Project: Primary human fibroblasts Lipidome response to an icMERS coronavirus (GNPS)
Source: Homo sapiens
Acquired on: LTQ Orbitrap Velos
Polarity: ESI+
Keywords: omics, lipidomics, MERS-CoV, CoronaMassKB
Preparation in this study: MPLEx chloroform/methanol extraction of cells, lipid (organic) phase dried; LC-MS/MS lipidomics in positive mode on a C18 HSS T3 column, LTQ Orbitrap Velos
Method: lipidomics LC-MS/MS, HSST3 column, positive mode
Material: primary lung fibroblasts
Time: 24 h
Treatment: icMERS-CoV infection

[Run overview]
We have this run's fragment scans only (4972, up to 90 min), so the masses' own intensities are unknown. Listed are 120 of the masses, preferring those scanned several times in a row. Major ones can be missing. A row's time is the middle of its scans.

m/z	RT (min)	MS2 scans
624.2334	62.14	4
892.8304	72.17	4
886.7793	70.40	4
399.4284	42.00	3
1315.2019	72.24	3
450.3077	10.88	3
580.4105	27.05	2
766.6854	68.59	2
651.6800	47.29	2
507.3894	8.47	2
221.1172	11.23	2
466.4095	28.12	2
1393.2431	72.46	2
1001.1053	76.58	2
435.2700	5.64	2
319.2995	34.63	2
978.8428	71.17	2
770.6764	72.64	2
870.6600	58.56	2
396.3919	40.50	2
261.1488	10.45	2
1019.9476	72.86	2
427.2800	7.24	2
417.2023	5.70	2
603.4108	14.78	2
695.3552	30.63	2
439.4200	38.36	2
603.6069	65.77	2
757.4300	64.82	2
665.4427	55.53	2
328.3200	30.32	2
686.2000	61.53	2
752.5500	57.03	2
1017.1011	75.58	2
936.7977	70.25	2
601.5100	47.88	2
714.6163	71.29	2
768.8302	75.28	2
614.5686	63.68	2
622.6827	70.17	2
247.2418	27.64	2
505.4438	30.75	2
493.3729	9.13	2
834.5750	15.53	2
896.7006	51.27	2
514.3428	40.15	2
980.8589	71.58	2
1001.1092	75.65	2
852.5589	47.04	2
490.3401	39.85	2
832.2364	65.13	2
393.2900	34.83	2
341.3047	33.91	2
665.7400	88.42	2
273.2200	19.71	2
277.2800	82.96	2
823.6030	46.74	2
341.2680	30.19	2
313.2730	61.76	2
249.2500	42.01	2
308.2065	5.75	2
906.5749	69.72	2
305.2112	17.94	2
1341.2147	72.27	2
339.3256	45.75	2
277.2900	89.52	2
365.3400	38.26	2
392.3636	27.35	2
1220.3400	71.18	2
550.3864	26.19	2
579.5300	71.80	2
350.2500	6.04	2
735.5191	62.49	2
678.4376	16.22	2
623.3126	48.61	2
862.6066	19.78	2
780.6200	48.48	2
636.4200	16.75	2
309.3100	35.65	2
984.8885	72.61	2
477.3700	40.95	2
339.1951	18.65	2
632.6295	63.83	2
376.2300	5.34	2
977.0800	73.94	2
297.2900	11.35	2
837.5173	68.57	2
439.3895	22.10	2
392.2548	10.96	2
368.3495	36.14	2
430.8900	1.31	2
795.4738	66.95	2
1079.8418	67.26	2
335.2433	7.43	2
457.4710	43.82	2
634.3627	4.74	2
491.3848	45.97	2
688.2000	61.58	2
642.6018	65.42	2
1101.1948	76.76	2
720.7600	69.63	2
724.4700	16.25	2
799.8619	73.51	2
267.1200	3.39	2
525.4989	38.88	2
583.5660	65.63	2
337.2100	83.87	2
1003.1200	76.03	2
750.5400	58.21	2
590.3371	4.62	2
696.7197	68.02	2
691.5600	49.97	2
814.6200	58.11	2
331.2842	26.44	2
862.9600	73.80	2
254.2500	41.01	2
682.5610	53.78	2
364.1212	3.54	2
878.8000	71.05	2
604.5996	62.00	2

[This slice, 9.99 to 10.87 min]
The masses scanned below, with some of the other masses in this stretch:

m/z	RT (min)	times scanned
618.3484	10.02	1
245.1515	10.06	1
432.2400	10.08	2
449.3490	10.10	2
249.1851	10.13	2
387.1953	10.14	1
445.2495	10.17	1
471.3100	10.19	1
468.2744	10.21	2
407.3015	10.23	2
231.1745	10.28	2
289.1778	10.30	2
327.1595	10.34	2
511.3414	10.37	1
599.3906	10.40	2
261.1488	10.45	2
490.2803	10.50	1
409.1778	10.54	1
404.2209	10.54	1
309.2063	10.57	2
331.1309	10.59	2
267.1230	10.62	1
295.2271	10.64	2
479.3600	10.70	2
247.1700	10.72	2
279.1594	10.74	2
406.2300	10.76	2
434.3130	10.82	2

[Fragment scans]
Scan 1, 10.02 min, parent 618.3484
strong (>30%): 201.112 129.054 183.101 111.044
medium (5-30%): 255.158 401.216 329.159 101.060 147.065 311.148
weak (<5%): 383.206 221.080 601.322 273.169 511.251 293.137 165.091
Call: [M+NH4]+ of C30H48O12, probably (AA-BD)3 cyclic, O=C1CCCCC(=O)OCCCCOC(=O)CCCCC(=O)OCCCCOC(=O)CCCCC(=O)OCCCCO1. Class: Carboxylic acids and derivatives.
Fragment ions: m/z 101.060 C5H9O2+; m/z 111.044 C6H7O2+; m/z 129.054 C6H9O3+; m/z 147.065 C6H11O4+; m/z 183.101 C10H15O3+; m/z 201.112 C10H17O4+; m/z 255.158 C14H23O4+; m/z 311.148 C16H23O6+; m/z 329.159 C16H25O7+; m/z 383.206 C20H31O7+; m/z 401.216 C20H33O8+
Possible structures for C30H48O12 [M+NH4]+ (probability): (AA-BD)3 cyclic, O=C1CCCCC(=O)OCCCCOC(=O)CCCCC(=O)OCCCCOC(=O)CCCCC(=O)OCCCCO1 (0.82); other (0.18)

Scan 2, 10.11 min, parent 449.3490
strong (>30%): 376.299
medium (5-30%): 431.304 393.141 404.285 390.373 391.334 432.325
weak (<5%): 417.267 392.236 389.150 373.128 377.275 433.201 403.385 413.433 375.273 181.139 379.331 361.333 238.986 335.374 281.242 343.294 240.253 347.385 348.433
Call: Tentative formulas, best first: C30H45N2O+, score 0.57; C25H45N4O3+, score 0.30. If right, neutral C30H44N2O, [M+H]+. Assuming C30H45N2O+: assigned product ions: 432.325 C30H42NO+, 391.334 C29H43+, 376.299 C27H38N+. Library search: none.

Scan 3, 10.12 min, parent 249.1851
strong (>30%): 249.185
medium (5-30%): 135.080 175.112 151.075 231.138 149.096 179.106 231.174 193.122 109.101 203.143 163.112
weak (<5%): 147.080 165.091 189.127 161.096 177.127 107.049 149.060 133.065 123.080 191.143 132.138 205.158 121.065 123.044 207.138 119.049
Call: Ion C16H25O2+, likely [M+H]+ of C16H24O2; structure open.
Fragment ions: m/z 107.049 C7H7O+; m/z 109.101 C8H13+; m/z 123.080 C8H11O+; m/z 133.065 C9H9O+; m/z 135.080 C9H11O+; m/z 147.080 C10H11O+; m/z 149.060 C9H9O2+; m/z 149.096 C10H13O+; m/z 151.075 C9H11O2+ (loss of C7H14); m/z 161.096 C11H13O+ (loss of C5H12O); m/z 163.112 C11H15O+ (loss of C5H10O); m/z 165.091 C10H13O2+ (loss of C6H12); m/z 175.112 C12H15O+ (loss of C4H10O); m/z 177.127 C12H17O+ (loss of C4H8O); m/z 179.106 C11H15O2+ (loss of C5H10); m/z 189.127 C13H17O+ (loss of C3H8O); m/z 191.143 C13H19O+ (loss of C3H6O); m/z 193.122 C12H17O2+ (loss of C4H8); m/z 203.143 C14H19O+ (loss of C2H6O); m/z 205.158 C14H21O+ (loss of C2H4O); m/z 231.174 C16H23O+ (loss of H2O); m/z 249.185 precursor

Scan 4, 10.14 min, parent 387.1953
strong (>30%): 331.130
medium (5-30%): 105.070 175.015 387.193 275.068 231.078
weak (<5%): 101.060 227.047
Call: Ion formula probably C21H27N2O5+.
Fragment ions: m/z 105.070 C8H9+; m/z 231.078 C12H11N2O3+; m/z 275.068 C13H11N2O5+; m/z 331.130 C17H19N2O5+ (loss of C4H8); m/z 387.193 precursor

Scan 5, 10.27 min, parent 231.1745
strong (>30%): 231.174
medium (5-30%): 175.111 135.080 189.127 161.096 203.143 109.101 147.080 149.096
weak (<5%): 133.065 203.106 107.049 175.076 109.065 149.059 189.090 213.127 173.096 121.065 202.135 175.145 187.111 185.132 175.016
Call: The ion is C16H23O+.
Fragment ions: m/z 107.049 C7H7O+; m/z 109.065 C7H9O+; m/z 109.101 C8H13+; m/z 133.065 C9H9O+ (loss of C7H14); m/z 135.080 C9H11O+ (loss of C7H12); m/z 147.080 C10H11O+ (loss of C6H12); m/z 149.096 C10H13O+ (loss of C6H10); m/z 161.096 C11H13O+ (loss of C5H10); m/z 175.111 C12H15O+ (loss of C4H8); m/z 189.127 C13H17O+ (loss of C3H6); m/z 203.143 C14H19O+ (loss of C2H4); m/z 231.174 precursor

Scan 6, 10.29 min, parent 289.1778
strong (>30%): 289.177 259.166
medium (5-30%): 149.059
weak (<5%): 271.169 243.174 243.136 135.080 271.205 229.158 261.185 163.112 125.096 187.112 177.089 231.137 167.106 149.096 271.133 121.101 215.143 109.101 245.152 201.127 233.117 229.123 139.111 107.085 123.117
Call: Ion formula probably C18H25O3+. This scan alone may not settle the call.

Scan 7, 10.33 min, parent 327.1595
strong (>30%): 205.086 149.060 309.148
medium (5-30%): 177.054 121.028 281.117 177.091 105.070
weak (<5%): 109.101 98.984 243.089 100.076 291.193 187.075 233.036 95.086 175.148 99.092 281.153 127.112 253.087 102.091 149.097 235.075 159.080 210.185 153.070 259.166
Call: Ion C20H23O4+, likely [M+H]+ of C20H22O4; structure open. Class: Organooxygen compounds.
Fragment ions: m/z 105.070 C8H9+; m/z 121.028 C7H5O2+; m/z 149.060 C9H9O2+; m/z 177.054 C10H9O3+; m/z 177.091 C11H13O2+; m/z 205.086 C12H13O3+; m/z 281.117 C18H17O3+ (loss of C2H6O); m/z 309.148 C20H21O3+ (loss of H2O)
Possible structures for C20H22O4 [M+H]+ (probability): CCOc1ccc(C(=O)CCC(=O)c2ccc(OCC)cc2)cc1 (in silico) (0.21); other (0.79)

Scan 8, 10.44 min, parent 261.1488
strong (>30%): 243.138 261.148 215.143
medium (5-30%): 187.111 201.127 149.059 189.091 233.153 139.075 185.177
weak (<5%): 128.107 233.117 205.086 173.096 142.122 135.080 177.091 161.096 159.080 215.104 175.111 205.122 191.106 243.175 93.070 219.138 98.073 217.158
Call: Ion C16H21O3+, likely [M+H]+ of C16H20O3; structure open.
Fragment ions: m/z 139.075 C8H11O2+; m/z 149.059 C9H9O2+; m/z 187.111 C13H15O+ (loss of C3H6O2); m/z 189.091 C12H13O2+ (loss of C4H8O); m/z 201.127 C14H17O+ (loss of C2H4O2); m/z 215.143 C15H19O+ (loss of CH2O2); m/z 233.117 C14H17O3+ (loss of C2H4); m/z 233.153 C15H21O2+ (loss of CO); m/z 243.138 C16H19O2+ (loss of H2O); m/z 261.148 precursor

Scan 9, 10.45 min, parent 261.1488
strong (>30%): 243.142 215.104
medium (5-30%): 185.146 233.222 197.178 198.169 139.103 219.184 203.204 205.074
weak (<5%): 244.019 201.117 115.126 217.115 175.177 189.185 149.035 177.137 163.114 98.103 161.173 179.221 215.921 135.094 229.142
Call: The ion is C16H21O3+. This scan alone may not settle the call.

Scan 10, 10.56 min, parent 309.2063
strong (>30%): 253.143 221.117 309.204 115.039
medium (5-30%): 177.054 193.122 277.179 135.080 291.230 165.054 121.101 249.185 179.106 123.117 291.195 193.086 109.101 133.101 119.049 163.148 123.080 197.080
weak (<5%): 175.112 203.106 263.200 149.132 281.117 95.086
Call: Ion C18H29O4+, likely [M+H]+ of C18H28O4; structure open.
Fragment ions: m/z 95.086 C7H11+; m/z 109.101 C8H13+; m/z 115.039 C5H7O3+; m/z 119.049 C8H7O+; m/z 121.101 C9H13+; m/z 123.080 C8H11O+; m/z 123.117 C9H15+; m/z 133.101 C10H13+; m/z 135.080 C9H11O+; m/z 149.132 C11H17+; m/z 163.148 C12H19+; m/z 165.054 C9H9O3+; m/z 175.112 C12H15O+; m/z 179.106 C11H15O2+; m/z 193.086 C11H13O3+; m/z 193.122 C12H17O2+; m/z 197.080 C10H13O4+; m/z 221.117 C13H17O3+ (loss of C5H12O); m/z 249.185 C16H25O2+ (loss of C2H4O2); m/z 253.143 C14H21O4+ (loss of C4H8); m/z 263.200 C17H27O2+ (loss of CH2O2); m/z 277.179 C17H25O3+ (loss of CH4O); m/z 291.195 C18H27O3+ (loss of H2O); m/z 309.204 precursor

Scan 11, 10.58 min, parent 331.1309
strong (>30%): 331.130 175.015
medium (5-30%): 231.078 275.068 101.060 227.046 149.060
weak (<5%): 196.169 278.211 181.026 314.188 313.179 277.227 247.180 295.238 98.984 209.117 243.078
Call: Ion formula probably C15H24O6P+.
Fragment ions: m/z 101.060 C5H9O2+; m/z 149.060 C9H9O2+; m/z 175.015 C6H8O4P+; m/z 227.046 C10H12O4P+; m/z 231.078 C10H16O4P+; m/z 275.068 C11H16O6P+ (loss of C4H8); m/z 331.130 precursor
Possible structures for C15H23O6P [M+H]+ (probability): CCCCOP(=O)(OCC1(CO)COC1)Oc1ccccc1 (in silico) (0.15); other (0.85)

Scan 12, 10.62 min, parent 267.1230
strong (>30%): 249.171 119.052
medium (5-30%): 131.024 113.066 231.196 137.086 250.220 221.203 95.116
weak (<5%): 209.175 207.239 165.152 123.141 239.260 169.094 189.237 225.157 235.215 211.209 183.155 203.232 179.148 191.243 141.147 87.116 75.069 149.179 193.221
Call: Ion formula probably C14H19O5+. This scan alone may not settle the call. Much of the strong signal is not assigned to this ion.

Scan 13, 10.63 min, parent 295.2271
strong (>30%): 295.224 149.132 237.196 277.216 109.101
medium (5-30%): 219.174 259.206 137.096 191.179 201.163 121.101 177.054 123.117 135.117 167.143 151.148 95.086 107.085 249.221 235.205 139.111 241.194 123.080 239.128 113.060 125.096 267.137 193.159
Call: The ion is C18H31O3+.
Fragment ions: m/z 95.086 C7H11+; m/z 107.085 C8H11+; m/z 109.101 C8H13+; m/z 113.060 C6H9O2+; m/z 121.101 C9H13+; m/z 123.080 C8H11O+; m/z 123.117 C9H15+; m/z 125.096 C8H13O+; m/z 135.117 C10H15+; m/z 137.096 C9H13O+; m/z 139.111 C9H15O+; m/z 149.132 C11H17+; m/z 151.148 C11H19+; m/z 167.143 C11H19O+; m/z 191.179 C14H23+; m/z 193.159 C13H21O+; m/z 201.163 C15H21+; m/z 219.174 C15H23O+ (loss of C3H8O2); m/z 235.205 C16H27O+ (loss of C2H4O2); m/z 241.194 C18H25+ (loss of 3 H2O); m/z 249.221 C17H29O+ (loss of CH2O2); m/z 259.206 C18H27O+ (loss of 2 H2O); m/z 277.216 C18H29O2+ (loss of H2O); m/z 295.224 precursor

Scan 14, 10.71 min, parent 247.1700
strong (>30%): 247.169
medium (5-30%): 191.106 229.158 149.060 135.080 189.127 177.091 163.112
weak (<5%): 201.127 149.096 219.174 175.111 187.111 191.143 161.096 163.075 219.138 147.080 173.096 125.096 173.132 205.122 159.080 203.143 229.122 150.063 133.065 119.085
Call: Ion C16H23O2+, likely [M+H]+ of C16H22O2; structure open.
Fragment ions: m/z 119.085 C9H11+; m/z 125.096 C8H13O+; m/z 133.065 C9H9O+; m/z 135.080 C9H11O+; m/z 147.080 C10H11O+; m/z 149.060 C9H9O2+ (loss of C7H14); m/z 149.096 C10H13O+ (loss of C6H10O); m/z 159.080 C11H11O+ (loss of C5H12O); m/z 161.096 C11H13O+ (loss of C5H10O); m/z 163.075 C10H11O2+ (loss of C6H12); m/z 163.112 C11H15O+ (loss of C5H8O); m/z 173.096 C12H13O+ (loss of C4H10O); m/z 173.132 C13H17+ (loss of C3H6O2); m/z 175.111 C12H15O+ (loss of C4H8O); m/z 177.091 C11H13O2+ (loss of C5H10); m/z 187.111 C13H15O+ (loss of C3H8O); m/z 189.127 C13H17O+ (loss of C3H6O); m/z 191.106 C12H15O2+ (loss of C4H8); m/z 191.143 C13H19O+ (loss of C3H4O); m/z 201.127 C14H17O+ (loss of C2H6O); m/z 203.143 C14H19O+ (loss of C2H4O); m/z 205.122 C13H17O2+ (loss of C3H6); m/z 219.138 C14H19O2+ (loss of C2H4); m/z 219.174 C15H23O+ (loss of CO); m/z 229.158 C16H21O+ (loss of H2O); m/z 247.169 precursor

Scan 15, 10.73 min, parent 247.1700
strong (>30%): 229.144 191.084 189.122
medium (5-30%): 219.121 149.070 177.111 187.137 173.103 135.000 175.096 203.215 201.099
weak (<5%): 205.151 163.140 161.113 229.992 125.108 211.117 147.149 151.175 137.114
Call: The ion is C16H23O2+. This scan alone may not settle the call. Much of the strong signal is not assigned to this ion.

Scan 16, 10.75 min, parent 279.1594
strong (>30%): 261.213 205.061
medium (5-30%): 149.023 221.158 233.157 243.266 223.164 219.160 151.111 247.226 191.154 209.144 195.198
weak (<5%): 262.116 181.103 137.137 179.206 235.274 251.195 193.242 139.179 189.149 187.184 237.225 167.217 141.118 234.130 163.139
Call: The ion is C16H23O4+. This scan alone may not settle the call. Much of the strong signal is not assigned to this ion.

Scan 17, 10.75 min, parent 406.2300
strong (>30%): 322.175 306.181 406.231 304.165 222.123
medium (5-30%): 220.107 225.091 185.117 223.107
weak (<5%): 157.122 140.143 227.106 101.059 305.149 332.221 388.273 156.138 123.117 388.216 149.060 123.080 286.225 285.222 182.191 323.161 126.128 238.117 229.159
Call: Ion C21H32N3O5+, likely [M+H]+ of C21H31N3O5; structure open.
Fragment ions: m/z 157.122 C9H17O2+; m/z 185.117 C10H17O3+; m/z 220.107 C11H14N3O2+; m/z 222.123 C11H16N3O2+; m/z 223.107 C11H15N2O3+; m/z 304.165 C16H22N3O3+; m/z 306.181 C16H24N3O3+; m/z 322.175 C16H24N3O4+ (loss of C5H8O); m/z 406.231 precursor

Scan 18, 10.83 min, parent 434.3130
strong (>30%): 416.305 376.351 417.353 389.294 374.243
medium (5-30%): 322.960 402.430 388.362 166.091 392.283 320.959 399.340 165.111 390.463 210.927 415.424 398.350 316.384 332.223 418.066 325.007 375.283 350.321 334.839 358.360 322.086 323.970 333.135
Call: Neutral losses: H2O to 416.305, CH3NO to 389.294. Formula: undetermined. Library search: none.

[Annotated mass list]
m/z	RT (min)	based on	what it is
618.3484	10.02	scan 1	likely (AA-BD)3 cyclic, C30H48O12 [M+NH4]+, usually a lab contaminant
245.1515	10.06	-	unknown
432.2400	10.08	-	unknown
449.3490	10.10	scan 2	unknown
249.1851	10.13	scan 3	probably C16H24O2 [M+H]+
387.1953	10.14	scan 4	tentatively C21H27N2O5+
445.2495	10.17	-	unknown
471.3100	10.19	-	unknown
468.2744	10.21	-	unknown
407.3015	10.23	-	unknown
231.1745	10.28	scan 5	C16H23O+
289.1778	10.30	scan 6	tentatively C18H25O3+
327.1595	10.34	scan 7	probably C20H22O4 [M+H]+
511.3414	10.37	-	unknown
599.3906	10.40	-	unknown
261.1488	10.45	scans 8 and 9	probably C16H20O3 [M+H]+
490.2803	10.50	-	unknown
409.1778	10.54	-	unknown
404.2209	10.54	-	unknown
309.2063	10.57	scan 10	probably C18H28O4 [M+H]+
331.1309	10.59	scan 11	tentatively C15H24O6P+
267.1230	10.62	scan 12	tentatively C14H19O5+ (the spectrum may be mixed)
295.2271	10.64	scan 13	C18H31O3+
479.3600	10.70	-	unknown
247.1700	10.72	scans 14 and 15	probably C16H22O2 [M+H]+
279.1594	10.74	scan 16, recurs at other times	probably C16H23O4+ (the spectrum may be mixed) (perhaps background, or a peak's tail)
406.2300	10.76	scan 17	probably C21H31N3O5 [M+H]+
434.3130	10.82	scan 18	unknown